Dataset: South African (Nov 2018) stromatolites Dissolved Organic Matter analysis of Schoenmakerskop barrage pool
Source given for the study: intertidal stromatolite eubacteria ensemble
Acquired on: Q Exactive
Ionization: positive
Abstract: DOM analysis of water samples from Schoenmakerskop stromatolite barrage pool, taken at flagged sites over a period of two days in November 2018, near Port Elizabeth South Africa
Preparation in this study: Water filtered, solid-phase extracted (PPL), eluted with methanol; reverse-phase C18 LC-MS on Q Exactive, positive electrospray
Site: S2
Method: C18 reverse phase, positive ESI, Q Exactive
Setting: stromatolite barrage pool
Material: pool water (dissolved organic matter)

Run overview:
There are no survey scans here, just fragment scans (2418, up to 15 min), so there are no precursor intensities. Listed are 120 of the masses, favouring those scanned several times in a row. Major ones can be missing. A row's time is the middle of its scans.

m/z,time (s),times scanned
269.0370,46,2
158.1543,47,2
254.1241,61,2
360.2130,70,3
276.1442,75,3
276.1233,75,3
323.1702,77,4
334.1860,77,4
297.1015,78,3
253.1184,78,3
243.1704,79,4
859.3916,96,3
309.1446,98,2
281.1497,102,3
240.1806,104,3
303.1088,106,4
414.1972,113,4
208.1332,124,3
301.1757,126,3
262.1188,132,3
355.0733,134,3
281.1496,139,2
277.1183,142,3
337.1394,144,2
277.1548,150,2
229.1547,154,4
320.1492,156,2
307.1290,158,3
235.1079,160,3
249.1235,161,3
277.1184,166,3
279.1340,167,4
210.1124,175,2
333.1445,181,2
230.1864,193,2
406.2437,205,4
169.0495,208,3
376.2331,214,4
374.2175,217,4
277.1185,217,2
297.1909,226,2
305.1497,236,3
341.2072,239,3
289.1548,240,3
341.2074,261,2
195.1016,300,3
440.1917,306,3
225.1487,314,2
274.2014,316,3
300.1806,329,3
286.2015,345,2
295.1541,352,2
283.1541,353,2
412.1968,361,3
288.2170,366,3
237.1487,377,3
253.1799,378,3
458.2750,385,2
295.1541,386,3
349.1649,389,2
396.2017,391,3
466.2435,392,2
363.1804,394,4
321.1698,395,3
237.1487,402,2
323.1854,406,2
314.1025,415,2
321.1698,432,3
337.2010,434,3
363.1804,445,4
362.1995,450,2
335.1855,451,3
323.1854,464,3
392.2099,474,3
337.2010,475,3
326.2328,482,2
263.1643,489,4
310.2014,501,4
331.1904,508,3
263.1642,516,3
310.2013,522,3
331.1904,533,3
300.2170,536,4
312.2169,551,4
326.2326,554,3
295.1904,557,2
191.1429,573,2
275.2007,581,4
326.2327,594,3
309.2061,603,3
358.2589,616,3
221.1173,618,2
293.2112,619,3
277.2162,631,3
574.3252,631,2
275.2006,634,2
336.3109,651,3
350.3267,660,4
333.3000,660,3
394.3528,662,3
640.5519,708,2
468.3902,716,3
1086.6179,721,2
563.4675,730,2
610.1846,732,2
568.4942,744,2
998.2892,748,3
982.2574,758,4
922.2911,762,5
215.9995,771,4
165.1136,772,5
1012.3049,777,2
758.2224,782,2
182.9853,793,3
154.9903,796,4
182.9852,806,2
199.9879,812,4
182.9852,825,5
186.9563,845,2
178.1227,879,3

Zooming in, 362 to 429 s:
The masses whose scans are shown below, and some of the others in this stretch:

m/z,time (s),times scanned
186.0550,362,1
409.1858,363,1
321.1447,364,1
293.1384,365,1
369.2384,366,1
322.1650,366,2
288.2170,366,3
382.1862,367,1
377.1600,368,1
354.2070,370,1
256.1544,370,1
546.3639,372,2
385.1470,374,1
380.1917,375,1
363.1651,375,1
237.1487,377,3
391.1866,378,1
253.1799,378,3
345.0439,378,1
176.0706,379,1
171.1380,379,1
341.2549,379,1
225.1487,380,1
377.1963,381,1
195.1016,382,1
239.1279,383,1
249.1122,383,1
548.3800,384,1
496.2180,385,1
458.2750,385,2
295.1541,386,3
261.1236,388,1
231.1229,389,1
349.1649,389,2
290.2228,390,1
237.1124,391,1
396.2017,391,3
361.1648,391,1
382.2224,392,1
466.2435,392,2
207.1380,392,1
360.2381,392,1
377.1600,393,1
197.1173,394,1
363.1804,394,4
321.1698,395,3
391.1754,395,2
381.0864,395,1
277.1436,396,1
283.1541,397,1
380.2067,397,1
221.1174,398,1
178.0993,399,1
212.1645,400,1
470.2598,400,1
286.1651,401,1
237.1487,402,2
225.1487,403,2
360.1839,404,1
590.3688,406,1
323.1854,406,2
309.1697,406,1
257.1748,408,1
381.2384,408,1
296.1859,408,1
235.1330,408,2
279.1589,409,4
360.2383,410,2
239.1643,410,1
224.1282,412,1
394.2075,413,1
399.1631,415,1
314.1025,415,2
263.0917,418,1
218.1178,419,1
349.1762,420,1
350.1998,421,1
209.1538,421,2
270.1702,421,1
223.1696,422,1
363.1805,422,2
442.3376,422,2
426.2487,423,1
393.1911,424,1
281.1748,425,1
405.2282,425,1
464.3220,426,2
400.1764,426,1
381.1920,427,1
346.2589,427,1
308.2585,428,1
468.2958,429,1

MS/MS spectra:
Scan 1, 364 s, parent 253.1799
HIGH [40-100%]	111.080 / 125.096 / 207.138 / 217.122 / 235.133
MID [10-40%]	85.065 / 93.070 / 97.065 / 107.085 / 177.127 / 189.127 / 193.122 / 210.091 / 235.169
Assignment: C15H25O3+; most likely C15H24O3 as [M+H]+. No structure assigned.
Assigned peaks:
  85.065: C5H9O+
  93.070: C7H9+
  97.065: C6H9O+
  107.085: C8H11+
  111.080: C7H11O+
  125.096: C8H13O+
  177.127: C12H17O+ (C3H8O2 lost)
  189.127: C13H17O+
  193.122: C12H17O2+ (C3H8O lost)
  207.138: C13H19O2+ (C2H6O lost)
  235.169: C15H23O2+ (H2O lost)

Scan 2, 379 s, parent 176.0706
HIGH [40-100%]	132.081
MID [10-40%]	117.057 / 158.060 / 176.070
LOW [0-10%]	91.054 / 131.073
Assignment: Composition C10H10NO2+; not identified further.
Assigned peaks:
  117.057: C8H7N+•
  132.081: C9H10N+ (CO2 lost)
  158.060: C10H8NO+ (H2O lost)
  176.070: precursor

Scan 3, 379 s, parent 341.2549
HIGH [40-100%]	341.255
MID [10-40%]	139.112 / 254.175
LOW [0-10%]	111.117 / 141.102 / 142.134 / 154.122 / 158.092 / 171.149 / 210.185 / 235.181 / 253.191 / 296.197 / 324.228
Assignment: C17H33N4O3+; most likely C17H32N4O3 as [M+H]+. No structure assigned.
Assigned peaks:
  111.117: C8H15+
  139.112: C9H15O+
  141.102: C7H13N2O+
  142.134: C7H16N3+
  154.122: C9H16NO+
  158.092: C6H12N3O2+
  171.149: C9H19N2O+
  210.185: C13H24NO+
  235.181: C14H23N2O+
  253.191: C14H25N2O2+ (C3H8N2O lost)
  254.175: C14H24NO3+ (C3H9N3 lost)
  296.197: C15H26N3O3+ (C2H7N lost)
  324.228: C17H30N3O3+ (NH3 lost)
  341.255: precursor

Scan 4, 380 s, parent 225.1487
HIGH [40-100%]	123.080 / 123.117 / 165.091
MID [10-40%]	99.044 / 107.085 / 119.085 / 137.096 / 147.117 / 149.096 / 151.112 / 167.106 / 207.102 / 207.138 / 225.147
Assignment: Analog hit: Walleminone | C=C1CC(O)C(O)C(C)C(=O)CC2C1CC2(C)C | [M+H]+ | delta -28.0313 | -C2H4. Likely C13H20O3, observed as [M+H]+. The scaffold is a hypothesis.
Assigned peaks:
  99.044: C5H7O2+
  107.085: C8H11+
  119.085: C9H11+
  123.080: C8H11O+
  123.117: C9H15+
  137.096: C9H13O+ (C4H8O2 lost)
  147.117: C11H15+ (C2H6O3 lost)
  149.096: C10H13O+ (C3H8O2 lost)
  151.112: C10H15O+ (C3H6O2 lost)
  165.091: C10H13O2+ (C3H8O lost)
  167.106: C10H15O2+ (C3H6O lost)
  207.138: C13H19O2+ (H2O lost)
  225.147: precursor

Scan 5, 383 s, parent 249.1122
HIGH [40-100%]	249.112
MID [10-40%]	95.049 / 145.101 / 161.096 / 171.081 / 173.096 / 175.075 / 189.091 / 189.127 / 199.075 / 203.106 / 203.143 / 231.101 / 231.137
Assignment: Composition C14H17O4+; not identified further.
Assigned peaks:
  95.049: C6H7O+
  145.101: C11H13+
  161.096: C11H13O+ (C3H4O3 lost)
  171.081: C12H11O+ (C2H6O3 lost)
  173.096: C12H13O+ (C2H4O3 lost)
  175.075: C11H11O2+ (C3H6O2 lost)
  189.091: C12H13O2+ (C2H4O2 lost)
  199.075: C13H11O2+
  203.106: C13H15O2+ (CH2O2 lost)
  231.101: C14H15O3+ (H2O lost)
  249.112: precursor

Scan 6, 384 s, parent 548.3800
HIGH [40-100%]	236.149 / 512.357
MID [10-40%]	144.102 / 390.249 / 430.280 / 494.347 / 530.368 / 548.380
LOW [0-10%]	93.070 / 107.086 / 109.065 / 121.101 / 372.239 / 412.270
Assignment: C28H54NO9+; most likely C28H53NO9 as [M+H]+. No structure assigned.
Assigned peaks:
  144.102: C7H14NO2+
  236.149: C10H22NO5+
  390.249: C19H36NO7+
  430.280: C22H40NO7+
  494.347: C28H48NO6+ (3 H2O lost)
  512.357: C28H50NO7+ (2 H2O lost)
  530.368: C28H52NO8+ (H2O lost)
  548.380: precursor

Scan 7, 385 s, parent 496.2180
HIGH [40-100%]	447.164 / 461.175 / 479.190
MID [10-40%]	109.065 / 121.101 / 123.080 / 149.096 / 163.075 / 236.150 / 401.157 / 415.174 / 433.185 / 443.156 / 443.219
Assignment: Composition C24H34NO10+; not identified further.
Assigned peaks:
  109.065: C7H9O+
  123.080: C8H11O+
  149.096: C10H13O+
  163.075: C10H11O2+
  236.150: C10H22NO5+
  415.174: C23H27O7+
  433.185: C23H29O8+ (CH5NO2 lost)
  447.164: C23H27O9+
  479.190: C24H31O10+ (NH3 lost)

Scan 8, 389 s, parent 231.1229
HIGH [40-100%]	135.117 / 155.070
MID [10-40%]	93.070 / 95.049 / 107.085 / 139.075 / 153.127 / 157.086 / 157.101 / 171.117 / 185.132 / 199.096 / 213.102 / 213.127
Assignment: Composition C11H19O5+; not identified further. This ion alone may not settle the call.
Assigned peaks:
  93.070: C7H9+
  95.049: C6H7O+
  107.085: C8H11+
  135.117: C10H15+ (CH4O5 lost)
  139.075: C8H11O2+ (C3H8O3 lost)
  153.127: C10H17O+ (CH2O4 lost)
  155.070: C8H11O3+ (C3H8O2 lost)
  157.086: C8H13O3+ (C3H6O2 lost)
  199.096: C10H15O4+ (CH4O lost)

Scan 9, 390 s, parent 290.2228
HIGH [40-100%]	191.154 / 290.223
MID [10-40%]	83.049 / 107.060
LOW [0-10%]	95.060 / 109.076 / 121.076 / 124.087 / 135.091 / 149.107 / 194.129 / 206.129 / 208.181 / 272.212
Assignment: Best formula C17H27N3O as [M+H]+; not identified further.
Assigned peaks:
  83.049: C5H7O+
  95.060: C5H7N2+
  107.060: C6H7N2+
  121.076: C7H9N2+
  124.087: C6H10N3+
  135.091: C8H11N2+
  149.107: C9H13N2+
  191.154: C12H19N2+ (C5H9NO lost)
  206.129: C11H16N3O+ (C6H12 lost)
  208.181: C12H22N3+ (C5H6O lost)
  290.223: precursor

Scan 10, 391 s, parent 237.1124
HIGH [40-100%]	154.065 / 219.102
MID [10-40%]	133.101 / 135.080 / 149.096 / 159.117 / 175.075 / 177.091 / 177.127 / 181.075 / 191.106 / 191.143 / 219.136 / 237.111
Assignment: Composition C13H17O4+; not identified further.
Assigned peaks:
  133.101: C10H13+
  135.080: C9H11O+
  149.096: C10H13O+ (C3H4O3 lost)
  159.117: C12H15+ (CH2O4 lost)
  175.075: C11H11O2+ (C2H6O2 lost)
  177.091: C11H13O2+ (C2H4O2 lost)
  191.106: C12H15O2+ (CH2O2 lost)
  219.102: C13H15O3+ (H2O lost)
  237.111: precursor

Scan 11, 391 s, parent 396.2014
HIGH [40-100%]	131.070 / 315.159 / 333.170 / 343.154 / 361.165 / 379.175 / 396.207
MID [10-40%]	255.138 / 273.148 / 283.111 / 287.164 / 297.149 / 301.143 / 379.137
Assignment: C20H30NO7+; most likely C20H26O7 as [M+NH4]+. No structure assigned.
Assigned peaks:
  131.070: C6H11O3+
  255.138: C17H19O2+
  273.148: C17H21O3+
  287.164: C18H23O3+
  297.149: C19H21O3+
  301.143: C18H21O4+
  315.159: C19H23O4+
  333.170: C19H25O5+ (CH5NO2 lost)
  343.154: C20H23O5+ (2 H2O + NH3 lost)
  361.165: C20H25O6+ (H2O + NH3 lost)
  379.175: C20H27O7+ (NH3 lost)

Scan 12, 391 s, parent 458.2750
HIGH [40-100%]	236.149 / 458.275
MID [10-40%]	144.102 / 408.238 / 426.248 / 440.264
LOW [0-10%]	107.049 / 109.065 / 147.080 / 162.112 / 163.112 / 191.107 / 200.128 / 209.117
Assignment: Composition C23H40NO8+; not identified further.
Assigned peaks:
  144.102: C7H14NO2+
  191.107: C12H15O2+
  236.149: C10H22NO5+
  408.238: C22H34NO6+
  426.248: C22H36NO7+ (CH4O lost)
  440.264: C23H38NO7+ (H2O lost)
  458.275: precursor

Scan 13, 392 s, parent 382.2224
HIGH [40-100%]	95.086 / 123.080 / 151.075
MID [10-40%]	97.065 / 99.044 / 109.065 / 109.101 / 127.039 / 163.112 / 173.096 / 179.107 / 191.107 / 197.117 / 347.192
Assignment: C20H32NO6+; most likely C20H28O6 as [M+NH4]+. No structure assigned.
Assigned peaks:
  95.086: C7H11+
  97.065: C6H9O+
  99.044: C5H7O2+
  109.065: C7H9O+
  109.101: C8H13+
  123.080: C8H11O+
  127.039: C6H7O3+
  151.075: C9H11O2+
  163.112: C11H15O+
  173.096: C12H13O+
  179.107: C11H15O2+
  191.107: C12H15O2+
  197.117: C11H17O3+

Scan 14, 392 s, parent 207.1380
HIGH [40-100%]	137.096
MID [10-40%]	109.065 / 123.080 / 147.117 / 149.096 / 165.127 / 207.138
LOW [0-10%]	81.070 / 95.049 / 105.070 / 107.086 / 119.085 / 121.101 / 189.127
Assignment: Composition C13H19O2+; not identified further.
Assigned peaks:
  81.070: C6H9+
  95.049: C6H7O+
  105.070: C8H9+
  107.086: C8H11+
  109.065: C7H9O+ (C6H10O lost)
  119.085: C9H11+ (C4H8O2 lost)
  123.080: C8H11O+ (C5H8O lost)
  137.096: C9H13O+ (C4H6O lost)
  147.117: C11H15+ (C2H4O2 lost)
  149.096: C10H13O+ (C3H6O lost)
  165.127: C11H17O+ (C2H2O lost)
  189.127: C13H17O+ (H2O lost)
  207.138: precursor

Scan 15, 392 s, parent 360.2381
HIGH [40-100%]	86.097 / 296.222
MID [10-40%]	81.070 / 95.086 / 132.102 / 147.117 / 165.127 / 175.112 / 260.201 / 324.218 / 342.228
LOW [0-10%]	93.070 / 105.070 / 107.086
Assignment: C18H34NO6+; most likely C18H33NO6 as [M+H]+. No structure assigned.
Assigned peaks:
  81.070: C6H9+
  86.097: C5H12N+
  93.070: C7H9+
  95.086: C7H11+
  105.070: C8H9+
  107.086: C8H11+
  132.102: C6H14NO2+
  147.117: C11H15+
  165.127: C11H17O+
  175.112: C12H15O+
  260.201: C17H26NO+
  296.222: C17H30NO3+ (CH2O2 + H2O lost)
  342.228: C18H32NO5+ (H2O lost)

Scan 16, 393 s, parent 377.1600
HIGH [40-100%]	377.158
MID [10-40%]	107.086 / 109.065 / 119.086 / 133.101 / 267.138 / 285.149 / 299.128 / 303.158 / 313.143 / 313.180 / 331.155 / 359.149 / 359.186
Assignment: Composition C20H25O7+; not identified further.
Assigned peaks:
  107.086: C8H11+
  109.065: C7H9O+
  119.086: C9H11+
  133.101: C10H13+
  267.138: C18H19O2+
  285.149: C18H21O3+ (C2H4O4 lost)
  299.128: C18H19O4+ (C2H6O3 lost)
  303.158: C18H23O4+ (C2H2O3 lost)
  313.143: C19H21O4+ (CH2O2 + H2O lost)
  331.155: C19H23O5+ (CH2O2 lost)
  359.149: C20H23O6+ (H2O lost)
  377.158: precursor

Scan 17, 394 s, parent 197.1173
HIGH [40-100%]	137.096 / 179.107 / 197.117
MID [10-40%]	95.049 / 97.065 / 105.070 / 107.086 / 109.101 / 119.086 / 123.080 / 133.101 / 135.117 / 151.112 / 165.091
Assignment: Composition C11H17O3+; not identified further.
Assigned peaks:
  95.049: C6H7O+
  97.065: C6H9O+
  105.070: C8H9+ (C3H8O3 lost)
  107.086: C8H11+ (C3H6O3 lost)
  109.101: C8H13+ (C3H4O3 lost)
  119.086: C9H11+ (C2H6O3 lost)
  123.080: C8H11O+ (C3H6O2 lost)
  133.101: C10H13+ (CH2O2 + H2O lost)
  135.117: C10H15+ (CH2O3 lost)
  137.096: C9H13O+ (C2H4O2 lost)
  151.112: C10H15O+ (CH2O2 lost)
  165.091: C10H13O2+ (CH4O lost)
  179.107: C11H15O2+ (H2O lost)
  197.117: precursor

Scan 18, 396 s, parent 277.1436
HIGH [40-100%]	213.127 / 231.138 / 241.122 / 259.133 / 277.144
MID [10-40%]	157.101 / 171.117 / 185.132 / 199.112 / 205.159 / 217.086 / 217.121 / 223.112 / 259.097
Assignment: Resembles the [M+H]+ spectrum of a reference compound (CC(C(=O)O)=C1CCC2(C)CCC(=O)C(C)C2C1=O, m/z 265.1434); the precursor differs by +C. Ion C16H21O4+, neutral C16H20O4. The link is tentative.
Assigned peaks:
  157.101: C12H13+
  171.117: C13H15+
  185.132: C14H17+ (C2H4O4 lost)
  213.127: C15H17O+ (CH2O2 + H2O lost)
  217.121: C14H17O2+ (C2H4O2 lost)
  231.138: C15H19O2+ (CH2O2 lost)
  241.122: C16H17O2+ (2 H2O lost)
  259.133: C16H19O3+ (H2O lost)
  277.144: precursor

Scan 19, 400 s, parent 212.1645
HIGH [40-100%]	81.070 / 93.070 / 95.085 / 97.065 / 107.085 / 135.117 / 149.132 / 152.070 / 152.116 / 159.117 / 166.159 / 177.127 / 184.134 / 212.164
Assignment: C12H22NO2+; most likely C12H21NO2 as [M+H]+. No structure assigned.
Assigned peaks:
  81.070: C6H9+
  93.070: C7H9+
  95.085: C7H11+
  97.065: C6H9O+
  107.085: C8H11+
  135.117: C10H15+ (C2H7NO2 lost)
  149.132: C11H17+ (CH5NO2 lost)
  159.117: C12H15+ (2 H2O + NH3 lost)
  166.159: C11H20N+ (CH2O2 lost)
  177.127: C12H17O+ (H2O + NH3 lost)
  184.134: C10H18NO2+ (C2H4 lost)
  212.164: precursor

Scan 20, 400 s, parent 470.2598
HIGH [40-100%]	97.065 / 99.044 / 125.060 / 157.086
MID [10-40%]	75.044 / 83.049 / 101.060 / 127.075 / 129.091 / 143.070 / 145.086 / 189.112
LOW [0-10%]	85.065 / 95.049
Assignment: C20H40NO11+; most likely C20H36O11 as [M+NH4]+. No structure assigned.
Assigned peaks:
  75.044: C3H7O2+
  83.049: C5H7O+
  85.065: C5H9O+
  95.049: C6H7O+
  97.065: C6H9O+
  99.044: C5H7O2+
  101.060: C5H9O2+
  125.060: C7H9O2+
  127.075: C7H11O2+
  129.091: C7H13O2+
  143.070: C7H11O3+
  145.086: C7H13O3+
  157.086: C8H13O3+
  189.112: C9H17O4+
Possible structures for C20H36O11 [M+NH4]+ (probability):
  0.10 COC1OC(C)C(OC)C(C)(OC2OC(CO)C(OC)C(OC)C2OC(C)=O)C1OC
  0.90 not listed

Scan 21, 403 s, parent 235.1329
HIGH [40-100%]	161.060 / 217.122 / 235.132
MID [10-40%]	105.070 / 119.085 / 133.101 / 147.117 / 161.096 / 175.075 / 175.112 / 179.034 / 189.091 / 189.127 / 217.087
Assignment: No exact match. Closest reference: parthenolide, C=C1C(=O)OC2C1CCC(C)=CCCC1(C)OC21 ([M+H]+ 249.1485), shifted by -14.0157 (-CH2). Formula C14H18O3, [M+H]+. The scaffold is a hypothesis.
Assigned peaks:
  105.070: C8H9+
  119.085: C9H11+
  133.101: C10H13+
  147.117: C11H15+ (C3H4O3 lost)
  161.060: C10H9O2+ (C4H10O lost)
  161.096: C11H13O+ (C3H6O2 lost)
  175.075: C11H11O2+ (C3H8O lost)
  175.112: C12H15O+ (C2H4O2 lost)
  189.091: C12H13O2+ (C2H6O lost)
  189.127: C13H17O+ (CH2O2 lost)
  217.122: C14H17O2+ (H2O lost)
  235.132: precursor

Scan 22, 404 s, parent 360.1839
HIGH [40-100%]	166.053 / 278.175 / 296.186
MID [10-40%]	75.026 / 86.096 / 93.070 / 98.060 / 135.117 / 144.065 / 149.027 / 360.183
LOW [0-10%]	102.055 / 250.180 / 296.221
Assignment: Composition C17H30NO5S+; not identified further.
Assigned peaks:
  75.026: C3H7S+
  86.096: C5H12N+
  93.070: C7H9+
  98.060: C5H8NO+
  102.055: C4H8NO2+
  135.117: C10H15+
  144.065: C6H10NO3+
  149.027: C5H9O3S+
  166.053: C5H12NO3S+
  250.180: C15H24NO2+
  278.175: C16H24NO3+
  296.186: C16H26NO4+ (CH4OS lost)
  360.183: precursor
Possible structures for C17H29NO5S [M+H]+ (probability):
  0.13 CCC=CCC1C(O)CCC1CC(=O)NC(CCS(C)=O)C(=O)O (in silico)
  0.87 not listed

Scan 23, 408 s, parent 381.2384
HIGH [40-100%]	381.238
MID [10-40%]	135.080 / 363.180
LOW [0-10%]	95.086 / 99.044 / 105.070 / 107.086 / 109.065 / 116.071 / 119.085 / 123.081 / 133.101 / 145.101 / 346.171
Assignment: Ion formula probably C20H33N2O5+. This scan alone may not settle the call.
Assigned peaks:
  95.086: C7H11+
  99.044: C5H7O2+
  105.070: C8H9+
  107.086: C8H11+
  109.065: C7H9O+
  116.071: C5H10NO2+
  119.085: C9H11+
  123.081: C8H11O+
  133.101: C10H13+
  135.080: C9H11O+
  145.101: C11H13+
  381.238: precursor

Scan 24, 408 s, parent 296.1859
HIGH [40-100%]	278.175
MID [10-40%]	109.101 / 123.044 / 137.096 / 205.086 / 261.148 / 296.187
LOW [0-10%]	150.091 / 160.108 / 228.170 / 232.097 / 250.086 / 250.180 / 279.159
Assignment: Composition C16H26NO4+; not identified further.
Assigned peaks:
  109.101: C8H13+
  123.044: C7H7O2+
  137.096: C9H13O+
  150.091: C9H12NO+
  250.180: C15H24NO2+ (CH2O2 lost)
  261.148: C16H21O3+ (H2O + NH3 lost)
  278.175: C16H24NO3+ (H2O lost)
  279.159: C16H23O4+ (NH3 lost)
  296.187: precursor

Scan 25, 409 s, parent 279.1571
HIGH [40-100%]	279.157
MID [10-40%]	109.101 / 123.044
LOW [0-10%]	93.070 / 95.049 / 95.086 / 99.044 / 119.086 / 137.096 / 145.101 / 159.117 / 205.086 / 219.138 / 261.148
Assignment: Composition C14H24NaO4+; not identified further. This ion alone may not settle the call.
Assigned peaks:
  93.070: C7H9+
  95.049: C6H7O+
  95.086: C7H11+
  99.044: C5H7O2+
  109.101: C8H13+
  119.086: C9H11+
  123.044: C7H7O2+
  137.096: C9H13O+
  145.101: C11H13+
  159.117: C12H15+
  219.138: C14H19O2+
  279.157: precursor

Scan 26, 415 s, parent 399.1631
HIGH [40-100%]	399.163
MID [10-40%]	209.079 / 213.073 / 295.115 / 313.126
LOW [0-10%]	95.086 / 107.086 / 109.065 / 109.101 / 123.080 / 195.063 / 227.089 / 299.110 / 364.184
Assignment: C17H28NaO9+; most likely C17H28O9 as [M+Na]+. No structure assigned. Class: Carboxylic acids and derivatives.
Assigned peaks:
  95.086: C7H11+
  107.086: C8H11+
  109.065: C7H9O+
  109.101: C8H13+
  123.080: C8H11O+
  195.063: C8H12NaO4+
  209.079: C9H14NaO4+
  213.073: C8H14NaO5+
  227.089: C9H16NaO5+
  295.115: C13H20NaO6+
  299.110: C12H20NaO7+
  313.126: C13H22NaO7+ (C4H6O2 lost)
  399.163: precursor
Possible structures for C17H28O9 [M+Na]+ (probability):
  0.20 COC(=O)CC(C)OC(=O)CC(C)OC(=O)CC(C)OC(=O)CC(C)O (in silico)
  0.80 not listed

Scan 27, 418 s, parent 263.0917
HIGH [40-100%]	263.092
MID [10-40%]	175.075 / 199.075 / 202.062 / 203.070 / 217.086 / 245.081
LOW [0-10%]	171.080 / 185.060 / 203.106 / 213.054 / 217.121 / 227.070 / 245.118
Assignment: Composition C14H15O5+; not identified further.
Assigned peaks:
  171.080: C12H11O+ (C2H4O4 lost)
  175.075: C11H11O2+ (C3H4O3 lost)
  185.060: C12H9O2+ (C2H6O3 lost)
  199.075: C13H11O2+ (CH2O2 + H2O lost)
  202.062: C12H10O3+•
  203.070: C12H11O3+ (C2H4O2 lost)
  213.054: C13H9O3+
  217.086: C13H13O3+ (CH2O2 lost)
  227.070: C14H11O3+ (2 H2O lost)
  245.081: C14H13O4+ (H2O lost)
  263.092: precursor

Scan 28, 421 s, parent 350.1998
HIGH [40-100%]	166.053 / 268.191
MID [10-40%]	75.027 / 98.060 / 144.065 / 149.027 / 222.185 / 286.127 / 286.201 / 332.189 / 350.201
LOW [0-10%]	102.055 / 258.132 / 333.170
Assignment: C16H32NO5S+; most likely C16H31NO5S as [M+H]+. No structure assigned.
Assigned peaks:
  75.027: C3H7S+
  98.060: C5H8NO+
  102.055: C4H8NO2+
  144.065: C6H10NO3+
  149.027: C5H9O3S+
  166.053: C5H12NO3S+
  222.185: C14H24NO+
  268.191: C15H26NO3+
  286.201: C15H28NO4+ (CH4OS lost)
  332.189: C16H30NO4S+ (H2O lost)
  350.201: precursor
Possible structures for C16H31NO5S [M+H]+ (probability):
  0.16 CCCCCCCCC(O)CC(=O)NC(CCS(C)=O)C(=O)O (in silico)
  0.84 not listed

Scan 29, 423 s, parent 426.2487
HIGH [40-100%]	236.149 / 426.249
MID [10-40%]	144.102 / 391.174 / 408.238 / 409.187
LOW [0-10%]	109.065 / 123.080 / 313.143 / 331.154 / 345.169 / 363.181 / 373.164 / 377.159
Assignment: Ion formula probably C22H36NO7+.
Assigned peaks:
  109.065: C7H9O+
  123.080: C8H11O+
  144.102: C7H14NO2+
  236.149: C10H22NO5+
  313.143: C19H21O4+
  331.154: C19H23O5+
  345.169: C20H25O5+
  363.181: C20H27O6+
  408.238: C22H34NO6+ (H2O lost)
  426.249: precursor

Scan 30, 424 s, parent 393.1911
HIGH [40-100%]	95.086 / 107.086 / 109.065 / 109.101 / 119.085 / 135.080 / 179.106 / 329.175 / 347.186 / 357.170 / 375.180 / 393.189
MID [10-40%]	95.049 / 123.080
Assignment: C21H29O7+; most likely C21H28O7 as [M+H]+. No structure assigned.
Assigned peaks:
  95.049: C6H7O+
  95.086: C7H11+
  107.086: C8H11+
  109.065: C7H9O+
  109.101: C8H13+
  119.085: C9H11+
  123.080: C8H11O+
  135.080: C9H11O+
  179.106: C11H15O2+
  329.175: C20H25O4+ (CH2O2 + H2O lost)
  347.186: C20H27O5+ (CH2O2 lost)
  357.170: C21H25O5+ (2 H2O lost)
  375.180: C21H27O6+ (H2O lost)
  393.189: precursor
Possible structures for C21H28O7 [M+H]+ (probability):
  0.06 Picrasin G, COC1=C(C)C2(O)CC(=O)OC3CC4C(C)CC(O)C(=O)C4(C)C(C1=O)C32C
  0.04 Nothospondin, COC1=C(C)C2CC(=O)OC3CC4C(C)C(O)C(O)C(=O)C4(C)C(C1=O)C32C
  0.90 not listed

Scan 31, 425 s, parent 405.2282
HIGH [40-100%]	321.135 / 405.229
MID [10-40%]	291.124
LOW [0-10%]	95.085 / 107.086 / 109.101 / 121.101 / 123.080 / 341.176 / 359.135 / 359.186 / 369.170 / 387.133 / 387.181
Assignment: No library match. Ranked ion formulas (unconfirmed): C24H29N4O2+, score 0.52. If right, neutral C24H28N4O2, [M+H]+. If C24H29N4O2+: peaks explained: 321.135 C18H17N4O2+, 291.124 C17H15N4O+.

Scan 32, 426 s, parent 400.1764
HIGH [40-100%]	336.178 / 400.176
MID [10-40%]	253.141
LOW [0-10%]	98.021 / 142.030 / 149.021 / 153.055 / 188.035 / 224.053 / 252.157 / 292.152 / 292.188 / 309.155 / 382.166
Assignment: C17H31NNaO6S+; most likely C17H31NO6S as [M+Na]+. No structure assigned.
Assigned peaks:
  98.021: C2H5NNaO2+
  142.030: C4H9NNaOS+
  149.021: C6H6NaO3+
  224.053: C8H11NNaO5+
  252.157: C12H23NNaO3+
  253.141: C12H22NaO4+
  292.152: C14H23NNaO4+
  336.178: C16H27NNaO5+ (CH4OS lost)
  382.166: C17H29NNaO5S+ (H2O lost)
  400.176: precursor

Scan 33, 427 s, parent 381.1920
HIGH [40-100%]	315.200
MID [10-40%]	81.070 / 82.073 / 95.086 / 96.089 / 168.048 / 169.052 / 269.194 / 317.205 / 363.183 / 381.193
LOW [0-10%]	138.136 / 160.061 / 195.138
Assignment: Ion formula probably C20H29O7+. This ion alone may not settle the call. Some main peaks are unassigned, so the spectrum may be mixed.

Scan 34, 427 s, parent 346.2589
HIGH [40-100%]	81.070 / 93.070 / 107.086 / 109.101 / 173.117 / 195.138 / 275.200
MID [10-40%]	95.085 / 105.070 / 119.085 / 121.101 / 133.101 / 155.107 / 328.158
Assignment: C18H36NO5+; most likely C18H32O5 as [M+NH4]+. No structure assigned.
Assigned peaks:
  81.070: C6H9+
  93.070: C7H9+
  95.085: C7H11+
  105.070: C8H9+
  107.086: C8H11+
  109.101: C8H13+
  119.085: C9H11+
  133.101: C10H13+
  155.107: C9H15O2+
  173.117: C9H17O3+
  275.200: C18H27O2+

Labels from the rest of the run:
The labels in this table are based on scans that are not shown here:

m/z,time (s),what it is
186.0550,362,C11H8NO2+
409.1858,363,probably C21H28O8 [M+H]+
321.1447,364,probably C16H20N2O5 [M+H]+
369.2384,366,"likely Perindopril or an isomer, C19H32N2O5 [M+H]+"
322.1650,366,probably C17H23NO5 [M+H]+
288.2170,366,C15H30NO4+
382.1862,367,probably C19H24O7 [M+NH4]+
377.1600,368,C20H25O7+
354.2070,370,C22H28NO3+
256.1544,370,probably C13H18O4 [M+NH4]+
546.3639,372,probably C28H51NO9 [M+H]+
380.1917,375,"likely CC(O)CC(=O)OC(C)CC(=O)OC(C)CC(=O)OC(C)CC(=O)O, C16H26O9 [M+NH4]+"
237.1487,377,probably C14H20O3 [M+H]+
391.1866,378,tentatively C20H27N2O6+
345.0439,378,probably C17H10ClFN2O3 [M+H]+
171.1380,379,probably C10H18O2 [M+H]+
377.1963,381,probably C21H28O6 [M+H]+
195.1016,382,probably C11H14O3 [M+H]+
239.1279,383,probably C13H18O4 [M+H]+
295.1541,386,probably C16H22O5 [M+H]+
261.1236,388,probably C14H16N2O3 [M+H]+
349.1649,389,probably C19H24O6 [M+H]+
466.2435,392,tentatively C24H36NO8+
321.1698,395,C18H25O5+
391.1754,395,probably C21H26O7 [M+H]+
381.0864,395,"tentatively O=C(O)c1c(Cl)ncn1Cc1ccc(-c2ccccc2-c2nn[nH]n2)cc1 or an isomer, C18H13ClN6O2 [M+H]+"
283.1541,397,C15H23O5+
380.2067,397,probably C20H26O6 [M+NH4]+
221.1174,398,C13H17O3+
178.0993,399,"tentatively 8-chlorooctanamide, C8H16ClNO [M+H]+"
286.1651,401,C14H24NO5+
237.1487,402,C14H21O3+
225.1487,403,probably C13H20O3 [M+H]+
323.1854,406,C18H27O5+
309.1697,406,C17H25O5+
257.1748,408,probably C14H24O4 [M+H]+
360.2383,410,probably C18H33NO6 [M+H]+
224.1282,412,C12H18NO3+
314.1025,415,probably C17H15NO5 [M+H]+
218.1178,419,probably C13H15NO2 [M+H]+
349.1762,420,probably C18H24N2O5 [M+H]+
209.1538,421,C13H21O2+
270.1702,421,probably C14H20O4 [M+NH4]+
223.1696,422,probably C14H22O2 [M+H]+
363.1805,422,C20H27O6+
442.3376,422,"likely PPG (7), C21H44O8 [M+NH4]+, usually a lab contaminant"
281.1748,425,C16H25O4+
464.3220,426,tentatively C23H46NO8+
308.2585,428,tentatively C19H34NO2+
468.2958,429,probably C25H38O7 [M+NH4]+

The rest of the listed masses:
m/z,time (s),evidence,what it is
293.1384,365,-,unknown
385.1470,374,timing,probably [M+Na]+ of the molecule that gives 380.1917 (C16H26O9)
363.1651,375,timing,probably [M+H]+ of the molecule that gives 380.1917 (C16H26O9)
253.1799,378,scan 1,probably C15H24O3 [M+H]+
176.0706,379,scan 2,C10H10NO2+
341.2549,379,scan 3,probably C17H32N4O3 [M+H]+
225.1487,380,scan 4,probably C13H20O3 [M+H]+
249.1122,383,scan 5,C14H17O4+
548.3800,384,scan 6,probably C28H53NO9 [M+H]+
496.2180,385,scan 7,C24H34NO10+
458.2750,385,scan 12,C23H40NO8+
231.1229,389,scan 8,probably C11H19O5+
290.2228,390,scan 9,probably C17H27N3O [M+H]+
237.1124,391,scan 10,C13H17O4+
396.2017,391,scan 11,probably C20H26O7 [M+NH4]+
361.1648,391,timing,probably [M+H-H2O]+ of the molecule that gives 396.2017 (C20H26O7)
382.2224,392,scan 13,probably C20H28O6 [M+NH4]+
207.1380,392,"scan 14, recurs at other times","C13H19O2+ (perhaps background, or a peak's tail)"
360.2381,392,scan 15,probably C18H33NO6 [M+H]+
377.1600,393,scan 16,C20H25O7+
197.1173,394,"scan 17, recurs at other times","C11H17O3+ (perhaps background, or a peak's tail)"
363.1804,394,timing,probably [M+H]+ of the molecule that gives 380.2067 (C20H26O6)
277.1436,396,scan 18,probably C16H20O4 [M+H]+
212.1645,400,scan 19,probably C12H21NO2 [M+H]+
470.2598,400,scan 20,probably C20H36O11 [M+NH4]+
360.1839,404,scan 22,C17H30NO5S+
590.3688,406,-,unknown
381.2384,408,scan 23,tentatively C20H33N2O5+
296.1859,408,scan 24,C16H26NO4+
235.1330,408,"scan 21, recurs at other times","probably C14H18O3 [M+H]+ (perhaps background, or a peak's tail)"
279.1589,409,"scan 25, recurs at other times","probably C14H24NaO4+ (perhaps background, or a peak's tail)"
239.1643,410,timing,probably [M+H-H2O]+ of the molecule that gives 257.1748 (C14H24O4)
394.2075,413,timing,probably [M+NH4]+ of the molecule that gives 399.1631 (C17H28O9)
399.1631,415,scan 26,probably C17H28O9 [M+Na]+
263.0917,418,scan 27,C14H15O5+
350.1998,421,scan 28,probably C16H31NO5S [M+H]+
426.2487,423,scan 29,tentatively C22H36NO7+
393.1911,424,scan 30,probably C21H28O7 [M+H]+
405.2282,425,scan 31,unknown
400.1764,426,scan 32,probably C17H31NO6S [M+Na]+
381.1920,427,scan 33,tentatively C20H29O7+ (the spectrum may be mixed)
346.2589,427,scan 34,probably C18H32O5 [M+NH4]+

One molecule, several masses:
- At 375 s, 3 masses probably come from one molecule, likely CC(O)CC(=O)OC(C)CC(=O)OC(C)CC(=O)OC(C)CC(=O)O (C16H26O9): 380.1917 [M+NH4]+, 363.1651 [M+H]+ and 385.1470 [M+Na]+.
- At 391 s, 2 masses probably come from one molecule, C20H26O7: 396.2017 [M+NH4]+ and 361.1648 [M+H-H2O]+.
- At 397 s, 2 masses probably come from one molecule, C20H26O6: 380.2067 [M+NH4]+ and 363.1804 [M+H]+.
- At 408 s, 2 masses probably come from one molecule, C14H24O4: 257.1748 [M+H]+ and 239.1643 [M+H-H2O]+.
- At 415 s, 2 masses probably come from one molecule, C17H28O9: 399.1631 [M+Na]+ and 394.2075 [M+NH4]+.